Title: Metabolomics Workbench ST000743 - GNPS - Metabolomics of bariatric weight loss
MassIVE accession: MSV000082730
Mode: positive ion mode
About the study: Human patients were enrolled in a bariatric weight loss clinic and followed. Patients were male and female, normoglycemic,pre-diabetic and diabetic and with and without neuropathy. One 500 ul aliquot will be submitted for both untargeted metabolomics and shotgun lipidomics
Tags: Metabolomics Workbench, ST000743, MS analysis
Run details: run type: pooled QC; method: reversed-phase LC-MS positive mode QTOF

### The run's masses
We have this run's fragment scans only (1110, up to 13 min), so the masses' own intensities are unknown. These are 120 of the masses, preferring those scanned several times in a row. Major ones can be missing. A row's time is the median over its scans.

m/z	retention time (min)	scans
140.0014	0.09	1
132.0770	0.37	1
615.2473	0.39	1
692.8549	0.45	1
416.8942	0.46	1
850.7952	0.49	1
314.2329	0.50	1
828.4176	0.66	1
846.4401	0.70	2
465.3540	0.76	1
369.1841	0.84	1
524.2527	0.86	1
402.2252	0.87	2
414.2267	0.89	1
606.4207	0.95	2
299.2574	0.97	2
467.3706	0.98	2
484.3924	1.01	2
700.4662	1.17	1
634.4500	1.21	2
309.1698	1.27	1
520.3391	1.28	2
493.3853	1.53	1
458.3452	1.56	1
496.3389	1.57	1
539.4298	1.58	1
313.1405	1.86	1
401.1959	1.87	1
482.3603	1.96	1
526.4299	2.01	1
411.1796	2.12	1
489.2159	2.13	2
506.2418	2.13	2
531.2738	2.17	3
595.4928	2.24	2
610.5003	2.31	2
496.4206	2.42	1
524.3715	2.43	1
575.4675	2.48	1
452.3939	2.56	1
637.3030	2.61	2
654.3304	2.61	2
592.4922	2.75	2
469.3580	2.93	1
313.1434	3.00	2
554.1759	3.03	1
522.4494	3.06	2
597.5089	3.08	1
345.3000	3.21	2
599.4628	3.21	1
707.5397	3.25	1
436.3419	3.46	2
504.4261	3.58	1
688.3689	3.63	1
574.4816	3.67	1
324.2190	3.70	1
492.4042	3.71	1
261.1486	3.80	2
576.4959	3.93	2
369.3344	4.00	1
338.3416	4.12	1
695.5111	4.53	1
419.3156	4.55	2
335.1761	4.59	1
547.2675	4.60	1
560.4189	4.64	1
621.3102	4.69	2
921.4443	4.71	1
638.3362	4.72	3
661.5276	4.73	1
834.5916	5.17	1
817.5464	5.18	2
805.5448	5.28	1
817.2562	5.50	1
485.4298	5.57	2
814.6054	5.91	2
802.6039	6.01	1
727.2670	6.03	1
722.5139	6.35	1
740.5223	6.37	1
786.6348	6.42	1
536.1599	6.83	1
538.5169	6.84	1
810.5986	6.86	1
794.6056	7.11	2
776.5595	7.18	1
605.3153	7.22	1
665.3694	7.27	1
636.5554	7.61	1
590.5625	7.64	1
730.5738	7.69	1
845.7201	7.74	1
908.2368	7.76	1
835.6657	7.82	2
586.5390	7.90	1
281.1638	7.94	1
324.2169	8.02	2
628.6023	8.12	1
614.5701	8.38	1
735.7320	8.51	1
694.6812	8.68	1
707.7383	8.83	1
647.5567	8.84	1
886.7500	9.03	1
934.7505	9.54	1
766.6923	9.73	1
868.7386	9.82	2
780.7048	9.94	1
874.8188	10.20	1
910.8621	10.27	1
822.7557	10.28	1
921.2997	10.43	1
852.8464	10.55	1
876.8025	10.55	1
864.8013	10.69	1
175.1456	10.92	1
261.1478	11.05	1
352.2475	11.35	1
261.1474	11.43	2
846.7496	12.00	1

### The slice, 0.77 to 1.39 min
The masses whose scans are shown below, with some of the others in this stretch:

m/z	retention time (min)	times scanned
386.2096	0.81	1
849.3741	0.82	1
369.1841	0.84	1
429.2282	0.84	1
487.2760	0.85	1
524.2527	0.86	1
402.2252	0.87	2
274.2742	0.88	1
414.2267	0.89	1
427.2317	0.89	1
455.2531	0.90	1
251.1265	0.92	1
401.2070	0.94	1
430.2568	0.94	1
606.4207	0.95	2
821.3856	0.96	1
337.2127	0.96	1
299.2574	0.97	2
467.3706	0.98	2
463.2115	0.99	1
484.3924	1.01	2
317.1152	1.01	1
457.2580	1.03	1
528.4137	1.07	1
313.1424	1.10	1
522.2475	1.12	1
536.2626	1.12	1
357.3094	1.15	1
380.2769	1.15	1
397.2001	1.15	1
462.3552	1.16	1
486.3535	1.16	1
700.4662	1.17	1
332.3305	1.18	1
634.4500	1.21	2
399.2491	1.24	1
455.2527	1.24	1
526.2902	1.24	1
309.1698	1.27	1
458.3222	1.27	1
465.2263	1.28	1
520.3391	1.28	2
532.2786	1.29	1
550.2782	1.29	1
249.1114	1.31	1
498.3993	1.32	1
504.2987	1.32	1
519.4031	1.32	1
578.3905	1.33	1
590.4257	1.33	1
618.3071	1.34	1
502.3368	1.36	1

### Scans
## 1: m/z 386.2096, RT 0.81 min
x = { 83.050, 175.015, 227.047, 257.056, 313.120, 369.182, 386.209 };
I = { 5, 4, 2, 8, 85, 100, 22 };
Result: Best ion formula, uncertain: C19H33NO5P+.
Fragment ions:
- 386.209: C19H33NO5P+ (precursor)
- 369.182: C19H30O5P+ loss of NH3
- 313.120: C15H22O5P+ loss of C4H11N
- 257.056: C11H14O5P+
- 175.015: C6H8O4P+
- 83.050: C5H7O+

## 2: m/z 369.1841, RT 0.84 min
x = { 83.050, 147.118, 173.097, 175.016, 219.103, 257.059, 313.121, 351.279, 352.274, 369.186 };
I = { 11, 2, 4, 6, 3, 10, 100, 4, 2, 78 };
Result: Neutral losses: C4H8 to 313.121. Low-mass fragments fit 83.050 C5H7O+. Candidate ion formulas, none certain: C19H30O5P+, score 0.11.

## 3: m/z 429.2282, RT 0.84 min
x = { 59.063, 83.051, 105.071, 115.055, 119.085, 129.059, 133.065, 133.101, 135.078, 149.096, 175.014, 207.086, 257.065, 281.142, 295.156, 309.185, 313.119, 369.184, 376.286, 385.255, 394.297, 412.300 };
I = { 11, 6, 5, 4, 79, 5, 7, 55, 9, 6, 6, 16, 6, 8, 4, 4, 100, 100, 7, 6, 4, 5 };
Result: Low-mass fragments fit 133.101 C10H13+, 119.085 C9H11+, 105.071 C8H9+.

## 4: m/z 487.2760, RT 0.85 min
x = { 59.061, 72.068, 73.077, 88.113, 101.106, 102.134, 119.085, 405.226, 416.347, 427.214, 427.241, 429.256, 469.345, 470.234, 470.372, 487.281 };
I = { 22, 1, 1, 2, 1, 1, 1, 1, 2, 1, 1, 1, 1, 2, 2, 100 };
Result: Low-mass fragments fit 88.113 C5H14N+, 59.061 C2H7N2+.

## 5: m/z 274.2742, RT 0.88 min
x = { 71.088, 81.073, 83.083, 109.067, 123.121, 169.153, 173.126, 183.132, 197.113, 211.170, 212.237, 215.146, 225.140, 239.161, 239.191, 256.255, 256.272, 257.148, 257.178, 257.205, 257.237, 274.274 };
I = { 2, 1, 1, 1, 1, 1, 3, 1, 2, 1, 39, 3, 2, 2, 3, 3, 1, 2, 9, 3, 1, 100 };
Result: Likely formula C16H35NO2 ([M+H]+, ion C16H36NO2+).
Fragment ions:
- 274.274: C16H36NO2+ (precursor)
- 212.237: C14H30N+ loss of C2H6O2

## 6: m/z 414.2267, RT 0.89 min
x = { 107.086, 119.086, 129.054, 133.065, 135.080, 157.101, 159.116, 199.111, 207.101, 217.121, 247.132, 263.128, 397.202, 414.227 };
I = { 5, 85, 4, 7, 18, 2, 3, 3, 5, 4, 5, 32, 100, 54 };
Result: Composition C24H32NO5+; not identified further.
Fragment ions:
- 414.227: C24H32NO5+ (precursor)
- 397.202: C24H29O5+ loss of NH3
- 263.128: C15H19O4+
- 247.132: C15H19O3+
- 207.101: C12H15O3+
- 135.080: C9H11O+
- 133.065: C9H9O+
- 119.086: C9H11+
- 107.086: C8H11+

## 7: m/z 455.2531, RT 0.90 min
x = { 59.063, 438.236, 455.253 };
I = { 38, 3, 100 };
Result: Composition C26H35N2O5+; not identified further. This ion alone may not settle the call.

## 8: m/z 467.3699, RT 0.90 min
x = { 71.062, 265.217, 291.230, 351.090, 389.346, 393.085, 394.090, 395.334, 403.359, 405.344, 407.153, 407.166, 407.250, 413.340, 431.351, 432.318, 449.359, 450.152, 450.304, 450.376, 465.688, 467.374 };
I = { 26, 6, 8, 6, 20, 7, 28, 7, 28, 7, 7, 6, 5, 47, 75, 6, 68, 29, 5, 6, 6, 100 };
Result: Composition C28H51O5+; not identified further. This scan alone may not settle the call.
Structure candidates for C28H50O5 [M+H]+, most likely first:
- 0.12 CC(C)C(C)CCC(C)C1CC(O)C2C3C(O)C(O)C4(O)CC(O)CCC4(C)C3CCC12C
- 0.88 something else
Fragment ions:
- 467.374: C28H51O5+ (precursor)
- 449.359: C28H49O4+ loss of H2O
- 431.351: C28H47O3+ loss of 2 H2O
- 413.340: C28H45O2+ loss of 3 H2O
- 403.359: C27H47O2+ loss of CH2O2 + H2O
- 291.230: C19H31O2+
- 265.217: C17H29O2+

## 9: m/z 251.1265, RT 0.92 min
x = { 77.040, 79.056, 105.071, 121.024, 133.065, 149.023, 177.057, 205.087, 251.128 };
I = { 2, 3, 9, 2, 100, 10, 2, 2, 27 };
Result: Likely formula C14H18O4 ([M+H]+, ion C14H19O4+).
Fragment ions:
- 251.128: C14H19O4+ (precursor)
- 149.023: C8H5O3+
- 133.065: C9H9O+
- 105.071: C8H9+

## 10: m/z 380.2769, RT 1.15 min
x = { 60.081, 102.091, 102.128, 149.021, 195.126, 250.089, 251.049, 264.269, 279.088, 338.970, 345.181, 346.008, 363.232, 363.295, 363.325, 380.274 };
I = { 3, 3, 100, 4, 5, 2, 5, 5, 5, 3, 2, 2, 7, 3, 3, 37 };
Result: Low-mass fragments fit 102.128 C6H16N+. Candidate ion formulas, none certain: C22H38NO4+, score 0.12.

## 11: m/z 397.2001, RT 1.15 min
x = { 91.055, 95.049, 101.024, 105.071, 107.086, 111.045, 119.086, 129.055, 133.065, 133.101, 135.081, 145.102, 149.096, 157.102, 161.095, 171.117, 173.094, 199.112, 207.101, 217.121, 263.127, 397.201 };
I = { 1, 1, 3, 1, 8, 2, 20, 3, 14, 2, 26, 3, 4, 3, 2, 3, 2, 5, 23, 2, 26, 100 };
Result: Best ion formula, uncertain: C24H29O5+.
Fragment ions:
- 397.201: C24H29O5+ (precursor)
- 263.127: C15H19O4+
- 217.121: C14H17O2+
- 207.101: C12H15O3+
- 199.112: C14H15O+
- 171.117: C13H15+
- 161.095: C11H13O+
- 157.102: C12H13+
- 149.096: C10H13O+
- 145.102: C11H13+
- 135.081: C9H11O+
- 133.101: C10H13+
- 133.065: C9H9O+
- 129.055: C6H9O3+
- 119.086: C9H11+
- 107.086: C8H11+
- 105.071: C8H9+
- 101.024: C4H5O3+
- 95.049: C6H7O+
- 91.055: C7H7+

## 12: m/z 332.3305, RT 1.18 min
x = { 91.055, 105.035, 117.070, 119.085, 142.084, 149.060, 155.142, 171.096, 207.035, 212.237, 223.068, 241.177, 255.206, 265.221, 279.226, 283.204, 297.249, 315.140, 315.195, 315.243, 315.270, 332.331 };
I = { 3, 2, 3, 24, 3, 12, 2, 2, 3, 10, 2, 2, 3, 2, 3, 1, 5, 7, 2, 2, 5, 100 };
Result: Best ion formula, uncertain: C23H42N+.

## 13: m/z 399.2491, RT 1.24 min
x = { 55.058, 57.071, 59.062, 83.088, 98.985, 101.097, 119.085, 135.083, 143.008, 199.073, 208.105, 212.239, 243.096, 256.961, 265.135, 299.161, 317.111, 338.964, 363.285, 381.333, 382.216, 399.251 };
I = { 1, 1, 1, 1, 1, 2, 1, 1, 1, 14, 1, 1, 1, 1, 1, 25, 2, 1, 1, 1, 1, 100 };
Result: Level 2: Tri(butoxyethyl)phosphate | C18H39O7P | [M+H]+ | C(CCC)OCCOP(=O)(OCCOCCCC)OCCOCCCC Ambiguous: CCCCOC(C)OP(=O)(OC(C)OCCCC)OC(C)OCCCC fits too.
Fragment ions:
- 399.251: C18H40O7P+ (precursor)
- 299.161: C12H28O6P+
- 199.073: C6H16O5P+
- 98.985: H4O4P+

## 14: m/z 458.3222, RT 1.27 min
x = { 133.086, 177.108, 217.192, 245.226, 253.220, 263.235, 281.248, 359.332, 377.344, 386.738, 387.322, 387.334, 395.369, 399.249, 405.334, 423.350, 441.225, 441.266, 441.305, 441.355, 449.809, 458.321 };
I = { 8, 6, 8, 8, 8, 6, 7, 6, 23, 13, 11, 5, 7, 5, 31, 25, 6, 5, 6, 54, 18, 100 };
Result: Unknown.

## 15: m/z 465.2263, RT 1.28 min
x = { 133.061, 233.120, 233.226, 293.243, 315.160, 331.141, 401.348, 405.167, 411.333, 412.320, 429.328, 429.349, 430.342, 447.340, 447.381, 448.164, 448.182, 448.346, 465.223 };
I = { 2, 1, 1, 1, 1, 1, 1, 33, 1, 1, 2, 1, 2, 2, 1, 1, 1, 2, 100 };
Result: Best ion formula, uncertain: C26H34NaO6+.
Fragment ions:
- 465.223: C26H34NaO6+ (precursor)
- 405.167: C23H26NaO5+ loss of C3H8O
- 133.061: C7H10NaO+

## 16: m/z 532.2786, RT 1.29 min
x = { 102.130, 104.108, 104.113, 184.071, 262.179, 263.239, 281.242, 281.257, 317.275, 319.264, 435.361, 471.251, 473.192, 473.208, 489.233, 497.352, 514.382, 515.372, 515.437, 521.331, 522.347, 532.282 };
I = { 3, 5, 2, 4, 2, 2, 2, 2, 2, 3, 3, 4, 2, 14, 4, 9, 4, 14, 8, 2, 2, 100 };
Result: Neutral losses: C3H9N to 473.208. Low-mass fragments fit 104.108 C5H14NO+. Often a marker: 104.108 (choline); isomers are possible.

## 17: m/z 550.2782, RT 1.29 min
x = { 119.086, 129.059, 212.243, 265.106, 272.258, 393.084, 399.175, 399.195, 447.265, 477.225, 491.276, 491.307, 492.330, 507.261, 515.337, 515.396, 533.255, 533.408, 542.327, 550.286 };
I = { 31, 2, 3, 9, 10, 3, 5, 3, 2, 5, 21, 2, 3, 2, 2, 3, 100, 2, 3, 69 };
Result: Neutral losses: NH3 to 533.255. Low-mass fragments fit 119.086 C9H11+. Candidate ion formulas, none certain: C25H45NO10P+, score 0.43; C33H41FNO3S+, score 0.14.

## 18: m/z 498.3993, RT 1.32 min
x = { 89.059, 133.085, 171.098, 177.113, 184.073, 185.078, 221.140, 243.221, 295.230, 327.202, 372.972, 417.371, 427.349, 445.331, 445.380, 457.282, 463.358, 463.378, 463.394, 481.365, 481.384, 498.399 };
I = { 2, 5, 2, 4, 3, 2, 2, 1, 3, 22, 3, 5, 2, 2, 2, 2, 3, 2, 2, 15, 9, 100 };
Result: Best ion formula, uncertain: C25H56NO8+. This spectrum alone may not be enough to confirm it.

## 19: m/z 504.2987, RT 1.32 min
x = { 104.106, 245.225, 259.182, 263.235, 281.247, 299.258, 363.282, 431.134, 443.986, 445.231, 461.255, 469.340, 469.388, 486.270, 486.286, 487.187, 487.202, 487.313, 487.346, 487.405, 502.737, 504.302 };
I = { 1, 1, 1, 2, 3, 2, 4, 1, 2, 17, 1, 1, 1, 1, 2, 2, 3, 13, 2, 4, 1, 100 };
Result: Neutral losses: H2O to 486.286, C2H8NO4P to 363.282. Low-mass fragments fit 104.106 C5H14NO+.

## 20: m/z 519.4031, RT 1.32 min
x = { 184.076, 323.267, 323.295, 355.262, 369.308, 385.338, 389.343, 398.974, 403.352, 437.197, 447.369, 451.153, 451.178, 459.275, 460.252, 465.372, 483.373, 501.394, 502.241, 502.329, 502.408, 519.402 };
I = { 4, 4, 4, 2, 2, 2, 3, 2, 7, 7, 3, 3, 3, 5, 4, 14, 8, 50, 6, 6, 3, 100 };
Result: Neutral losses: H2O to 501.394, 3 H2O to 465.372.

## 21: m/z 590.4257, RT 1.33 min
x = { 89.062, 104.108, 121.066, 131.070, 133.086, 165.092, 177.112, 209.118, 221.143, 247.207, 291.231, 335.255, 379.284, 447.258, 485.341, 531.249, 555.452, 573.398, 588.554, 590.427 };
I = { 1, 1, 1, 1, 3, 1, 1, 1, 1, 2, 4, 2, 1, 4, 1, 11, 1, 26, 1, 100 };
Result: [M+NH4]+ of C31H56O9; a weak lead is CCCCCCCCCc1ccc(OCCOCCOCCOCCOCCOCCOCCOCCO)cc1 or something close to it. Class: Phenol ethers.
Structure candidates for C31H56O9 [M+NH4]+, most likely first:
- 0.43 CCCCCCCCCc1ccc(OCCOCCOCCOCCOCCOCCOCCOCCO)cc1
- 0.11 CCCCCCC(C)(C)c1ccc(OCCOCCOCCOCCOCCOCCOCCOCCO)cc1
- 0.04 CCCCC(CCCC)c1ccc(OCCOCCOCCOCCOCCOCCOCCOCCO)cc1
- 0.04 CCC(C)CCC(CC)c1ccc(OCCOCCOCCOCCOCCOCCOCCOCCO)cc1
- 0.38 something else
Fragment ions:
- 590.427: C31H60NO9+ (precursor)
- 573.398: C31H57O9+ loss of NH3
- 447.258: C22H39O9+
- 291.231: C19H31O2+
- 247.207: C17H27O+
- 165.092: C10H13O2+

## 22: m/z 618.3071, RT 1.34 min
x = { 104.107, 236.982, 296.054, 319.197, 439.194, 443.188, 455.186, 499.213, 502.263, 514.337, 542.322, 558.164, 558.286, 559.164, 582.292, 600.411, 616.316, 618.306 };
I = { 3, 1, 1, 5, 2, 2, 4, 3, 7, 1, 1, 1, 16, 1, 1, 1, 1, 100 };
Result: Neutral losses: C2H4O2 to 558.286. Low-mass fragments fit 104.107 C5H14NO+. Often a marker: 104.107 (choline); isomers are possible.

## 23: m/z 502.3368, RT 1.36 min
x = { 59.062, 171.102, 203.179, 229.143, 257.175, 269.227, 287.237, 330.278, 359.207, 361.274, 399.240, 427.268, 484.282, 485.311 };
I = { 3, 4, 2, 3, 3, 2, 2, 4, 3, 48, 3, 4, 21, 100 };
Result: Likely formula C26H44O8 ([M+NH4]+, ion C26H48NO8+).
Fragment ions:
- 485.311: C26H45O8+ loss of NH3
- 427.268: C23H39O7+ loss of C3H9NO
- 361.274: C23H37O3+

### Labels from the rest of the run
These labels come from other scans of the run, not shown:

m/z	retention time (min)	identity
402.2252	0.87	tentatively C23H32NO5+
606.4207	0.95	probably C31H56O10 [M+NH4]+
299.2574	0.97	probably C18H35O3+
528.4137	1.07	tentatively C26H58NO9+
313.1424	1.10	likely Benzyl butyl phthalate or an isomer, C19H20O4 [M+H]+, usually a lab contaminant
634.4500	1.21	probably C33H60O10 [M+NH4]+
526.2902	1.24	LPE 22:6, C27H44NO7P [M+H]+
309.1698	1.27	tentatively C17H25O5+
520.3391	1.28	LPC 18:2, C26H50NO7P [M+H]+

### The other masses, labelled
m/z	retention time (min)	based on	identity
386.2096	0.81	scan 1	tentatively C19H33NO5P+
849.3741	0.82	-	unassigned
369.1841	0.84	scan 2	unassigned
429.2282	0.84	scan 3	unassigned
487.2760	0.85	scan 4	unassigned
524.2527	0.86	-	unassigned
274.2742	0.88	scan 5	probably C16H35NO2 [M+H]+
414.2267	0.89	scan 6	C24H32NO5+
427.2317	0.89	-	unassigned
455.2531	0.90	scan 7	probably C26H35N2O5+
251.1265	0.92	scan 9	probably C14H18O4 [M+H]+
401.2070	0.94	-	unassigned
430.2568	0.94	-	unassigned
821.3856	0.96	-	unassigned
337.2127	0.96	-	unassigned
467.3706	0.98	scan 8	probably C28H51O5+
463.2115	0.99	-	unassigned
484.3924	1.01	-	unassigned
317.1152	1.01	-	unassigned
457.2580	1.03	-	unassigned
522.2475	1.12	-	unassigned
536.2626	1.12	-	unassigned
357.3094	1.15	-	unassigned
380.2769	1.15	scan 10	unassigned
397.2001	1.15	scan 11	tentatively C24H29O5+
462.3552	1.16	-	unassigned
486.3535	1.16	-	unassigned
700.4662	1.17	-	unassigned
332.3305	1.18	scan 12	tentatively C23H42N+
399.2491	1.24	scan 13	putatively Tri(butoxyethyl)phosphate or an isomer, C18H39O7P [M+H]+, usually a lab contaminant
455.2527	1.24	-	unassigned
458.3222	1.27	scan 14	unassigned
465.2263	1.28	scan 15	tentatively C26H34NaO6+
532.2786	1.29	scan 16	unassigned
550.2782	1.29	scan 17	unassigned
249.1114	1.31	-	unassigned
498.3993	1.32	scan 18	tentatively C25H56NO8+
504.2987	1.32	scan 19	unassigned
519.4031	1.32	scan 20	unassigned
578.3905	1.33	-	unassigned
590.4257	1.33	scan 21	tentatively CCCCCCCCCc1ccc(OCCOCCOCCOCCOCCOCCOCCOCCO)cc1 or an isomer, C31H56O9 [M+NH4]+, usually a lab contaminant
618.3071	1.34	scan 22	unassigned
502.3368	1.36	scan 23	probably C26H44O8 [M+NH4]+